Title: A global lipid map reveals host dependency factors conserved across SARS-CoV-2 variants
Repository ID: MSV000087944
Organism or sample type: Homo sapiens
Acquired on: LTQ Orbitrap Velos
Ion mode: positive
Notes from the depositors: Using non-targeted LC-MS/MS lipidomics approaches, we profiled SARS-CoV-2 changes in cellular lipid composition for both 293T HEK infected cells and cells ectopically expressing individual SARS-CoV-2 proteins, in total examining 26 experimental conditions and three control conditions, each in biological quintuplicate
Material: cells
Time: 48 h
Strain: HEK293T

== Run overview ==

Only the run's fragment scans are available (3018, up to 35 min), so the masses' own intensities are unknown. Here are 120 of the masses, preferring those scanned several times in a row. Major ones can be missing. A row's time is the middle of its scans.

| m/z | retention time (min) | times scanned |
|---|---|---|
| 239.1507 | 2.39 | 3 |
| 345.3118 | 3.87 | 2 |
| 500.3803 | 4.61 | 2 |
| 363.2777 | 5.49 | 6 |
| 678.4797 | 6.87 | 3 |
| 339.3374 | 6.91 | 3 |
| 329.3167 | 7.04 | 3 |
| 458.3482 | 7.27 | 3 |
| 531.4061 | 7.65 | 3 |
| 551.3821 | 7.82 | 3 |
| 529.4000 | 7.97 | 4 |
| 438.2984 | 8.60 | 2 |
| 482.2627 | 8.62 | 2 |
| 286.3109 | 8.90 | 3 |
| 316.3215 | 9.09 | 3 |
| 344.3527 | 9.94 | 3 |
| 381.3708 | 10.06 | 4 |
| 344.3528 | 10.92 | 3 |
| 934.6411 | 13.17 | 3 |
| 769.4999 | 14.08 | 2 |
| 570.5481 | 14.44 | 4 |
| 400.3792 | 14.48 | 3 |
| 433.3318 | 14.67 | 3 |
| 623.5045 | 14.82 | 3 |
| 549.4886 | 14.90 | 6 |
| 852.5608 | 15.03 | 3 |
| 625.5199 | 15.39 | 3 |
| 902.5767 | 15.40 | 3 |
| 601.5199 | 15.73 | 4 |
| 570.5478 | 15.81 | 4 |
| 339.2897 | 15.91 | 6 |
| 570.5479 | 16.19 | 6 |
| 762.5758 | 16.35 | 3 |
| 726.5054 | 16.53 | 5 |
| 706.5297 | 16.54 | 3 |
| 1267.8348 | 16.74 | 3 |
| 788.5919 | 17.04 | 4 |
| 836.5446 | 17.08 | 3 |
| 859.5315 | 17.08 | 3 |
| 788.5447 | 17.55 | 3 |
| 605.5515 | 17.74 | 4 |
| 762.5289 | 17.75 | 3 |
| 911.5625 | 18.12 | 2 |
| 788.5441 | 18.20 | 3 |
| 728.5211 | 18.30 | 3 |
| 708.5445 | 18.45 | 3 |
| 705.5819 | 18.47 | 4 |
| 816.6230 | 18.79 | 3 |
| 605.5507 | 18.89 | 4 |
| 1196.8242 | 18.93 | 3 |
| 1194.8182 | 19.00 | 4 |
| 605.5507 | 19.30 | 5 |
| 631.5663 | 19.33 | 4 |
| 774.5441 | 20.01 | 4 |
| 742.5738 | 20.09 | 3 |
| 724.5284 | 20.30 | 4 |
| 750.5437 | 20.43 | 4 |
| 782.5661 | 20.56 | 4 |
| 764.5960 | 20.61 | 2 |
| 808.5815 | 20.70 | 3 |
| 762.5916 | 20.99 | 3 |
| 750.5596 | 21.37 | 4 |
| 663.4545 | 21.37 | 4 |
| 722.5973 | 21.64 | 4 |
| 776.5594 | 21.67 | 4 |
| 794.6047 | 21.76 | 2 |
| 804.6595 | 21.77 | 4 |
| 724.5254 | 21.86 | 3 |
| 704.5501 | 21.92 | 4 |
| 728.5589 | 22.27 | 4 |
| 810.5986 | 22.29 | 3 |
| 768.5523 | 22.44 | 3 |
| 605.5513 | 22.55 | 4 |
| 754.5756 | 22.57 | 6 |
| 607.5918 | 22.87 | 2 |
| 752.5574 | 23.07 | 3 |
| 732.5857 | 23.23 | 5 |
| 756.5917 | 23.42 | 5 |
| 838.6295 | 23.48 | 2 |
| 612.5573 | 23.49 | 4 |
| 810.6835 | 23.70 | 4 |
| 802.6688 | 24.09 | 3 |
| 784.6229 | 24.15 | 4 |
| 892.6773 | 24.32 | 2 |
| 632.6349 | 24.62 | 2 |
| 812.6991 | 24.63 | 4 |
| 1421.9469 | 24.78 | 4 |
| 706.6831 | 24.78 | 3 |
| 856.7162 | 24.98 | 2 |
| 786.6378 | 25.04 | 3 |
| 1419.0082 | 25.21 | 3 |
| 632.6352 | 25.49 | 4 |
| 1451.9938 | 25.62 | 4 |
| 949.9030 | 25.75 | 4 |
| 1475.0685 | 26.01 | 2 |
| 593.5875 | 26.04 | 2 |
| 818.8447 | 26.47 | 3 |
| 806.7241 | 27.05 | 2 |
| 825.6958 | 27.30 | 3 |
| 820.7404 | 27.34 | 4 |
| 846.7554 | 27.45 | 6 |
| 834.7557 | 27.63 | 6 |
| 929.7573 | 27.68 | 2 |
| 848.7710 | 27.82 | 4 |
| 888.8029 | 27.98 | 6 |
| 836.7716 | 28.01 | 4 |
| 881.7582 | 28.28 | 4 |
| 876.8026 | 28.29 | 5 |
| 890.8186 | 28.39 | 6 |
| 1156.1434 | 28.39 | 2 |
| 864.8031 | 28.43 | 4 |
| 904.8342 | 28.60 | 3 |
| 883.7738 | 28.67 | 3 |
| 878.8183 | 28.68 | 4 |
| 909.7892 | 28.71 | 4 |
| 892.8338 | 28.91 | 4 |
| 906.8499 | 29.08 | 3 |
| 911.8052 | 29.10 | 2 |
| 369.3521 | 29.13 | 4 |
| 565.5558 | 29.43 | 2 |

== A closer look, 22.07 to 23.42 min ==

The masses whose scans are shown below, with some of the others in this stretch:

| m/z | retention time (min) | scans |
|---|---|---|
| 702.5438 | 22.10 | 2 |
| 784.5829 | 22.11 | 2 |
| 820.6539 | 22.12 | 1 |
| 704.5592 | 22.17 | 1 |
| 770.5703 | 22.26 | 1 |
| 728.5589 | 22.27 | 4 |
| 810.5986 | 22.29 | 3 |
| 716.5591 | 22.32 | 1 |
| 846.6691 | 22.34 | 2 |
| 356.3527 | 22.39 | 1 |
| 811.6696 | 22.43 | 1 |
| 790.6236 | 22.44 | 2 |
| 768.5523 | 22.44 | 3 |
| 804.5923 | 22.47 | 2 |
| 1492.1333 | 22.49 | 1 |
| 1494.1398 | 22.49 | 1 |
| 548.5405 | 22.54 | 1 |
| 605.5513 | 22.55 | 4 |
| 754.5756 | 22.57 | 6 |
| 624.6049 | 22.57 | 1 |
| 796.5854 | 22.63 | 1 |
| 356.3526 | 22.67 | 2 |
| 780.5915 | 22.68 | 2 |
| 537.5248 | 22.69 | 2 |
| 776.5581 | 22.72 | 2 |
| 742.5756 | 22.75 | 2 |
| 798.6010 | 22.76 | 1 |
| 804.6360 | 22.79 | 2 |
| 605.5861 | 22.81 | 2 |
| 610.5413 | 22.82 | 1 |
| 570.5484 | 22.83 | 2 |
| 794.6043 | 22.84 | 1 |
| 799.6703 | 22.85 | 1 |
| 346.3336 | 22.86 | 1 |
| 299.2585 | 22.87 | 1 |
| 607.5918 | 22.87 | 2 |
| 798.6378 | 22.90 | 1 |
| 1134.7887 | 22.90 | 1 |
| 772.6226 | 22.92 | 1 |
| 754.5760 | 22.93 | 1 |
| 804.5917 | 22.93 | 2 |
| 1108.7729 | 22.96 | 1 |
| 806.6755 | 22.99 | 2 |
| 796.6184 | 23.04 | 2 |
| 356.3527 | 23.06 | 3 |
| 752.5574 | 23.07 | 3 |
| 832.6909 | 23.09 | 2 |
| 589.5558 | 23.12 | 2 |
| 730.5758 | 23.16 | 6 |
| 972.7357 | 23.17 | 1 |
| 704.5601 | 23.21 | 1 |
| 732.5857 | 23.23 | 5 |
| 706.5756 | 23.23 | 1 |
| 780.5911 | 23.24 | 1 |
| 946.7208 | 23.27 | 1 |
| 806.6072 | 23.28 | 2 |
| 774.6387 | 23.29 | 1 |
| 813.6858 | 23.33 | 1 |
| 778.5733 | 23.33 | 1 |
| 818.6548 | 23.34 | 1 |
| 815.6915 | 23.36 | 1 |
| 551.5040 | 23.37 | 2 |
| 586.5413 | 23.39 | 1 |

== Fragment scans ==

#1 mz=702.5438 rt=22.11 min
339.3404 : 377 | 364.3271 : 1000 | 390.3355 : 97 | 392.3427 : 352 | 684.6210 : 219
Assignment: Ion formula C39H77NO7P+; adduct and structure open. Class: Glycerophospholipids. A better scan would help confirm this.

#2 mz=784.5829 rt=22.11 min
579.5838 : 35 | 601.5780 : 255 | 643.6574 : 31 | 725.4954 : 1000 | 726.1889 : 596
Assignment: Best ion formula, uncertain: C42H84NNaO8P+. A better scan would help confirm this.

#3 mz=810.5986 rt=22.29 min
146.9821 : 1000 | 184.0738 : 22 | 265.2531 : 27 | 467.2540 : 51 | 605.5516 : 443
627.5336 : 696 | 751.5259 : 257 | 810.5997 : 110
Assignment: Best ion formula, uncertain: C44H86NNaO8P+. A better scan would help confirm this.

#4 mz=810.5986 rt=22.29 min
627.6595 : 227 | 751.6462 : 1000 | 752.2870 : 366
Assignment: Best ion formula, uncertain: C44H86NNaO8P+. A better scan would help confirm this. Much of the strong signal is not assigned to this ion.

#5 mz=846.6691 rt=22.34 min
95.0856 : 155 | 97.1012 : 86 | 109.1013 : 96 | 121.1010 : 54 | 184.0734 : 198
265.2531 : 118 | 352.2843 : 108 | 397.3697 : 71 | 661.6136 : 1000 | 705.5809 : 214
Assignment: By mass alone: 121.1010 C9H13+, 109.1013 C8H13+, 97.1012 C7H13+, 95.0856 C7H11+.

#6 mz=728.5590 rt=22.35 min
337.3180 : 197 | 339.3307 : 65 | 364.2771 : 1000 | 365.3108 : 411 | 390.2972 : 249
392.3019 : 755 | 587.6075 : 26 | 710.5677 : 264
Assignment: Best ion formula, uncertain: C41H79NO7P+.

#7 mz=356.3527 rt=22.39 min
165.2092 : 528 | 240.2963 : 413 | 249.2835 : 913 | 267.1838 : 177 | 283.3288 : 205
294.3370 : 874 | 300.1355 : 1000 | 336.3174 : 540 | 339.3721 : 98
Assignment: Best ion formula, uncertain: C22H46NO2+. Much of the strong signal is not assigned to this ion.

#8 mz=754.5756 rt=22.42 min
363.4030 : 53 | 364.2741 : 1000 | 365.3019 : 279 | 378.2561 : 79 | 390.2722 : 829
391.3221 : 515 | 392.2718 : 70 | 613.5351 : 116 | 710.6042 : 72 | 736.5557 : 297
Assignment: Probably PA O-40:5, C43H77O7P, as [M+NH4]+.

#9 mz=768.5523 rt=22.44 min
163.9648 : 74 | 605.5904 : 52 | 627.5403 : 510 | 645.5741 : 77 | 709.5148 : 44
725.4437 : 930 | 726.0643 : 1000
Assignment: Ion formula C41H80NNaO8P+; adduct and structure open. A better scan would help confirm this. Much of the strong signal is not assigned to this ion.

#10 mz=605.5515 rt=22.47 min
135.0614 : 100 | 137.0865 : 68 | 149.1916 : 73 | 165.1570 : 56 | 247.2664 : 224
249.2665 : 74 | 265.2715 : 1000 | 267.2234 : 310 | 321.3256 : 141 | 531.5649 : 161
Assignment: Best ion formula, uncertain: C39H73O4+. A better scan would help confirm this. Much of the strong signal is not assigned to this ion.

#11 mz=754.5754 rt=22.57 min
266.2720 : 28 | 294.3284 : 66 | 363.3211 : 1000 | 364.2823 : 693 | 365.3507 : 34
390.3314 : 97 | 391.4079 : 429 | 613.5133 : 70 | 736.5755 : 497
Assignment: Ion formula C43H81NO7P+; adduct and structure open. A better scan would help confirm this.

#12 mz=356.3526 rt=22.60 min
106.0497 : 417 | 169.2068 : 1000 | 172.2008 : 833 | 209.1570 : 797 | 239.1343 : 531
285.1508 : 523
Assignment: Ion formula C22H46NO2+; adduct and structure open. Much of the strong signal is not assigned to this ion.

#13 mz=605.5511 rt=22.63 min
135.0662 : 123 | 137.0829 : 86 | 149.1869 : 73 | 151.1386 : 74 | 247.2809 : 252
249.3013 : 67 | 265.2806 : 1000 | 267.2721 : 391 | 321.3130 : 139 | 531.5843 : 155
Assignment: Best ion formula, uncertain: C39H73O4+. A better scan would help confirm this. Much of the strong signal is not assigned to this ion.

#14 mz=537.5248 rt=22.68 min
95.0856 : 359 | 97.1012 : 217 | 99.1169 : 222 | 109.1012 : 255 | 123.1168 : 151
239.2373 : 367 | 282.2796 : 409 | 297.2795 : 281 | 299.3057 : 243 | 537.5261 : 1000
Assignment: By mass alone: 123.1168 C9H15+, 109.1012 C8H13+, 99.1169 C7H15+, 97.1012 C7H13+, 95.0856 C7H11+.

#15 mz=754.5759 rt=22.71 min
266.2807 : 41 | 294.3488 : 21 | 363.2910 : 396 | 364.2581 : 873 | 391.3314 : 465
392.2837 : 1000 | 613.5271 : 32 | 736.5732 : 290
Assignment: Best ion formula, uncertain: C43H81NO7P+. A better scan would help confirm this.

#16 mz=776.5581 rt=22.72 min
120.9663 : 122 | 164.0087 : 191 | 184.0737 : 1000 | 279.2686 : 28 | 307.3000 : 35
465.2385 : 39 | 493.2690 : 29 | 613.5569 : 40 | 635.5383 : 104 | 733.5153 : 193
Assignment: Best ion formula, uncertain: C43H80NNaO7P+. Class: Glycerophospholipids. This ion alone may not settle the call.

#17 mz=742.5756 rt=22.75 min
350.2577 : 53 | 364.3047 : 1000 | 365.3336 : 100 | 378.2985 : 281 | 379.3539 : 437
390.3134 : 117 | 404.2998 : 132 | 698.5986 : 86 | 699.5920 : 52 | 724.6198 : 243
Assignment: Best ion formula, uncertain: C42H81NO7P+.

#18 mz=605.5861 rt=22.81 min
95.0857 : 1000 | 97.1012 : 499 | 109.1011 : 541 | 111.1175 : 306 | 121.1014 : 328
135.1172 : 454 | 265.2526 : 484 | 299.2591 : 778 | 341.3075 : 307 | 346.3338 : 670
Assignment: Reads as inorganic or metal-containing ion. A better scan would help confirm this.

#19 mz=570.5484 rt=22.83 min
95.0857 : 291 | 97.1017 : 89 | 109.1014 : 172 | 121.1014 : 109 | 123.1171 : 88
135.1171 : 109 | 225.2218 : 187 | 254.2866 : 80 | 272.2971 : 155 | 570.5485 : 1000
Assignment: By mass alone: 135.1171 C10H15+, 121.1014 C9H13+, 109.1014 C8H13+, 97.1017 C7H13+, 95.0857 C7H11+.

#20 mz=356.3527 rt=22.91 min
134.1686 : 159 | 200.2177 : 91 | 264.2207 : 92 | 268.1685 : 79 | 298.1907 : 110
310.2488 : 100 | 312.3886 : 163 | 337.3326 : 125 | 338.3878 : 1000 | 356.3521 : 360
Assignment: Ion formula C22H46NO2+; adduct and structure open. Much of the strong signal is not assigned to this ion.

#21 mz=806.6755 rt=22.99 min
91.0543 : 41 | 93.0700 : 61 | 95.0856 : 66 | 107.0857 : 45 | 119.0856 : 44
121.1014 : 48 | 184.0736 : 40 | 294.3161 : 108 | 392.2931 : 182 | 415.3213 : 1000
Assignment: By mass alone: 95.0856 C7H11+, 93.0700 C7H9+.

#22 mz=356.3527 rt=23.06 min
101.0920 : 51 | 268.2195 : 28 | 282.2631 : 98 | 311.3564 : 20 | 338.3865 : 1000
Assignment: Ion formula C22H46NO2+; adduct and structure open. Much of the strong signal is not assigned to this ion.

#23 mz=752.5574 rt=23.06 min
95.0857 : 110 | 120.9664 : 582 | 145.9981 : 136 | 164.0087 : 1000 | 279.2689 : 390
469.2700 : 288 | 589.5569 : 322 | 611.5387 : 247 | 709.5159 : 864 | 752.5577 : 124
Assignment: Likely formula C41H80NO7P ([M+Na]+, ion C41H80NNaO7P+). A better scan would help confirm this.

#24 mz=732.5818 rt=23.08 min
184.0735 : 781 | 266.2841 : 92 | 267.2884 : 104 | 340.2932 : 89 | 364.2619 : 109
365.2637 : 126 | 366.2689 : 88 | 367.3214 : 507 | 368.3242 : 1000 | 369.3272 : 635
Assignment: Best ion formula, uncertain: C41H81NO7P+. The selected precursor is its M+2 isotope peak.

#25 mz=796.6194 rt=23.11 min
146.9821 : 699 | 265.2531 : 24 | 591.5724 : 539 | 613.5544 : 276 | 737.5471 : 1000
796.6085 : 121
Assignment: Best ion formula, uncertain: C44H88NNaO7P+. Class: Glycerophospholipids.

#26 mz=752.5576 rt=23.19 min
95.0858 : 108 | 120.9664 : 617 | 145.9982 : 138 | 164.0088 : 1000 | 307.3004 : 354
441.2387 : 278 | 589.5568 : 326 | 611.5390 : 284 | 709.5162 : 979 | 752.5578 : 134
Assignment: Likely formula C41H80NO7P ([M+Na]+, ion C41H80NNaO7P+). Class: Glycerophospholipids. A better scan would help confirm this.

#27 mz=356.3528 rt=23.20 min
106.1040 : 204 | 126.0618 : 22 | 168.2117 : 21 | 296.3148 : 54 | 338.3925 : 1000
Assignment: Ion formula C22H46NO2+; adduct and structure open. Much of the strong signal is not assigned to this ion.

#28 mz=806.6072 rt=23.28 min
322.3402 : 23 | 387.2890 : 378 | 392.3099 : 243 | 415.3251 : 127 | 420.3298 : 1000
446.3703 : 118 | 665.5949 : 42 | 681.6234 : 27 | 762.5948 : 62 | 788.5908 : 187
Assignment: Ion formula C47H85NO7P+; adduct and structure open.

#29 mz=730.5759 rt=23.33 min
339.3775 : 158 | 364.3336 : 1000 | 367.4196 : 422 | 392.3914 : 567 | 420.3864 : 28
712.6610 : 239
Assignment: Best ion formula, uncertain: C41H81NO7P+.

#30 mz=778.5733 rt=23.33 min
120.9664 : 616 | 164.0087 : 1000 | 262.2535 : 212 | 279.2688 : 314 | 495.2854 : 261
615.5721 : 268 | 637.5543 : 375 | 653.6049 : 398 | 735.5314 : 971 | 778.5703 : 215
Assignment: Likely formula C43H82NO7P ([M+Na]+, ion C43H82NNaO7P+). Class: Glycerophospholipids.

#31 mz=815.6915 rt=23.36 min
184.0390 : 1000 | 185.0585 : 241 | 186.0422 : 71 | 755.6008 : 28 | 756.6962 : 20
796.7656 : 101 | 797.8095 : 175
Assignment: A weak lead: SM 42:2;O2, C47H93N2O6P, [M+H]+. The selected precursor is its M+2 isotope peak.

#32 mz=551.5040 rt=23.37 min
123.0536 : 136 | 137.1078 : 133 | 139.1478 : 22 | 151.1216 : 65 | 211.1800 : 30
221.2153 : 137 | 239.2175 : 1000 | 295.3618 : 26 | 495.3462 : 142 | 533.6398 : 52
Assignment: Ion formula C35H67O4+; adduct and structure open. A better scan would help confirm this.

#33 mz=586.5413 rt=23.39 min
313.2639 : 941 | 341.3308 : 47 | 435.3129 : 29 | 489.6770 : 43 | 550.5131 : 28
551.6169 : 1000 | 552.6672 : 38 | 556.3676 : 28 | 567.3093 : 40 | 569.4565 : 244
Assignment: Best ion formula, uncertain: C35H72NO5+. Much of the strong signal is not assigned to this ion.

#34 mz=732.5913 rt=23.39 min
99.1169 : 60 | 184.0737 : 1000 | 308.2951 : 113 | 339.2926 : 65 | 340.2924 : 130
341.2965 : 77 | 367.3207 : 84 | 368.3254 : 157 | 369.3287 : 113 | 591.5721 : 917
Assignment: Best ion formula, uncertain: C41H83NO7P+. Class: Glycerophospholipids.

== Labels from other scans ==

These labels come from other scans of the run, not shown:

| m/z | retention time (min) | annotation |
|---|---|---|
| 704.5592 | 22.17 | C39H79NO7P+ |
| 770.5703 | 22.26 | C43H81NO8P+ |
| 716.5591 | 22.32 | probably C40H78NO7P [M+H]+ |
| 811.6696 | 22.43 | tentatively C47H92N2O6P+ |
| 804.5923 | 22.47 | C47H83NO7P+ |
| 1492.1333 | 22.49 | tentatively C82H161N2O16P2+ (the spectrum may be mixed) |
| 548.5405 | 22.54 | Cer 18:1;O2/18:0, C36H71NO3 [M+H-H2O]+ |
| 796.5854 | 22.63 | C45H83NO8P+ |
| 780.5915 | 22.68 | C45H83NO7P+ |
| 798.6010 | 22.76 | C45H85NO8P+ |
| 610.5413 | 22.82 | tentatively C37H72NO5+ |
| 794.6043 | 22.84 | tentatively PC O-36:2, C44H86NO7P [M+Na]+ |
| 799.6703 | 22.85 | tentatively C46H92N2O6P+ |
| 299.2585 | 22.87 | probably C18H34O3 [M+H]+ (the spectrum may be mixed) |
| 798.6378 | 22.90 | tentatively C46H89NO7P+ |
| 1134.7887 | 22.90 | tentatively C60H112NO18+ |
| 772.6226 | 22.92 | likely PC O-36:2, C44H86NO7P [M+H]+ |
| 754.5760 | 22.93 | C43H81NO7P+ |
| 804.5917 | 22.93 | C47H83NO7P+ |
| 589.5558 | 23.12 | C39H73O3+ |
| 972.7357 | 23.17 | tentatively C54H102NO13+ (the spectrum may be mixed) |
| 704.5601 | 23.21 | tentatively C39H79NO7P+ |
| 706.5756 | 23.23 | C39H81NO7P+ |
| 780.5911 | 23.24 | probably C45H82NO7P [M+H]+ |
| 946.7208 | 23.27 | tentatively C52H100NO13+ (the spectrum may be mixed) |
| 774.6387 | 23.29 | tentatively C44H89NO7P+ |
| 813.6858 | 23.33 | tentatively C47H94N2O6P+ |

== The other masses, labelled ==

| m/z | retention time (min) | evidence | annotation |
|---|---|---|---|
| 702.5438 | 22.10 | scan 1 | probably C39H77NO7P+ |
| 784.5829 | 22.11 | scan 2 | tentatively C42H84NNaO8P+ |
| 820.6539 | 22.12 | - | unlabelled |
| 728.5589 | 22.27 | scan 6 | tentatively C41H79NO7P+ |
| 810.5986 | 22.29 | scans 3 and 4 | tentatively C44H86NNaO8P+ |
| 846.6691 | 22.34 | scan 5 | unlabelled |
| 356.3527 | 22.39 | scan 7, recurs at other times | tentatively C22H46NO2+ (the spectrum may be mixed) (perhaps background, or a peak's tail) |
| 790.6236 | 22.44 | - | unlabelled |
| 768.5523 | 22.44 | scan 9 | probably C41H80NNaO8P+ (the spectrum may be mixed) |
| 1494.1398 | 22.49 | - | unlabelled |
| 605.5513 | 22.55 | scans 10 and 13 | tentatively C39H73O4+ (the spectrum may be mixed) |
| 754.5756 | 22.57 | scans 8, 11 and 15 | likely PA O-40:5, C43H77O7P [M+NH4]+ |
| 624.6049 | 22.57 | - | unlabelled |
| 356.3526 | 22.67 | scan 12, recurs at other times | probably C22H46NO2+ (the spectrum may be mixed) (perhaps background, or a peak's tail) |
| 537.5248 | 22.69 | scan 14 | unlabelled |
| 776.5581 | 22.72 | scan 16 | tentatively C43H80NNaO7P+ |
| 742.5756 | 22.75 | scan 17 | tentatively C42H81NO7P+ |
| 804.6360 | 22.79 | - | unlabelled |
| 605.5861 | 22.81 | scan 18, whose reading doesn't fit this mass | unlabelled |
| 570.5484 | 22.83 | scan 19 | unlabelled |
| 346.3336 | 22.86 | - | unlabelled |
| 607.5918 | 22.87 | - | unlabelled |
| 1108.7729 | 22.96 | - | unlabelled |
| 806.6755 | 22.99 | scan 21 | unlabelled |
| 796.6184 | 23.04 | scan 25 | tentatively C44H88NNaO7P+ |
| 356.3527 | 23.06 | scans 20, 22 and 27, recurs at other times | probably C22H46NO2+ (the spectrum may be mixed) (perhaps background, or a peak's tail) |
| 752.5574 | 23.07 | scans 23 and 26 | probably C41H80NO7P [M+Na]+ |
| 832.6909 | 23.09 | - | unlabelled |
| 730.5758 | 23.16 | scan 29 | tentatively C41H81NO7P+ |
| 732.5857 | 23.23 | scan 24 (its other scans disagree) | perhaps an isotope peak of C41H81NO7P+ |
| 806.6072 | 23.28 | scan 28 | probably C47H85NO7P+ |
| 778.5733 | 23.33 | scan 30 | probably C43H82NO7P [M+Na]+ |
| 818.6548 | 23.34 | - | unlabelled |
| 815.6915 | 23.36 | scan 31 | perhaps an isotope peak of C47H94N2O6P+ |
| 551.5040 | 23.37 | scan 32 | probably C35H67O4+ |
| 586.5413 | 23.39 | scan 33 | tentatively C35H72NO5+ (the spectrum may be mixed) |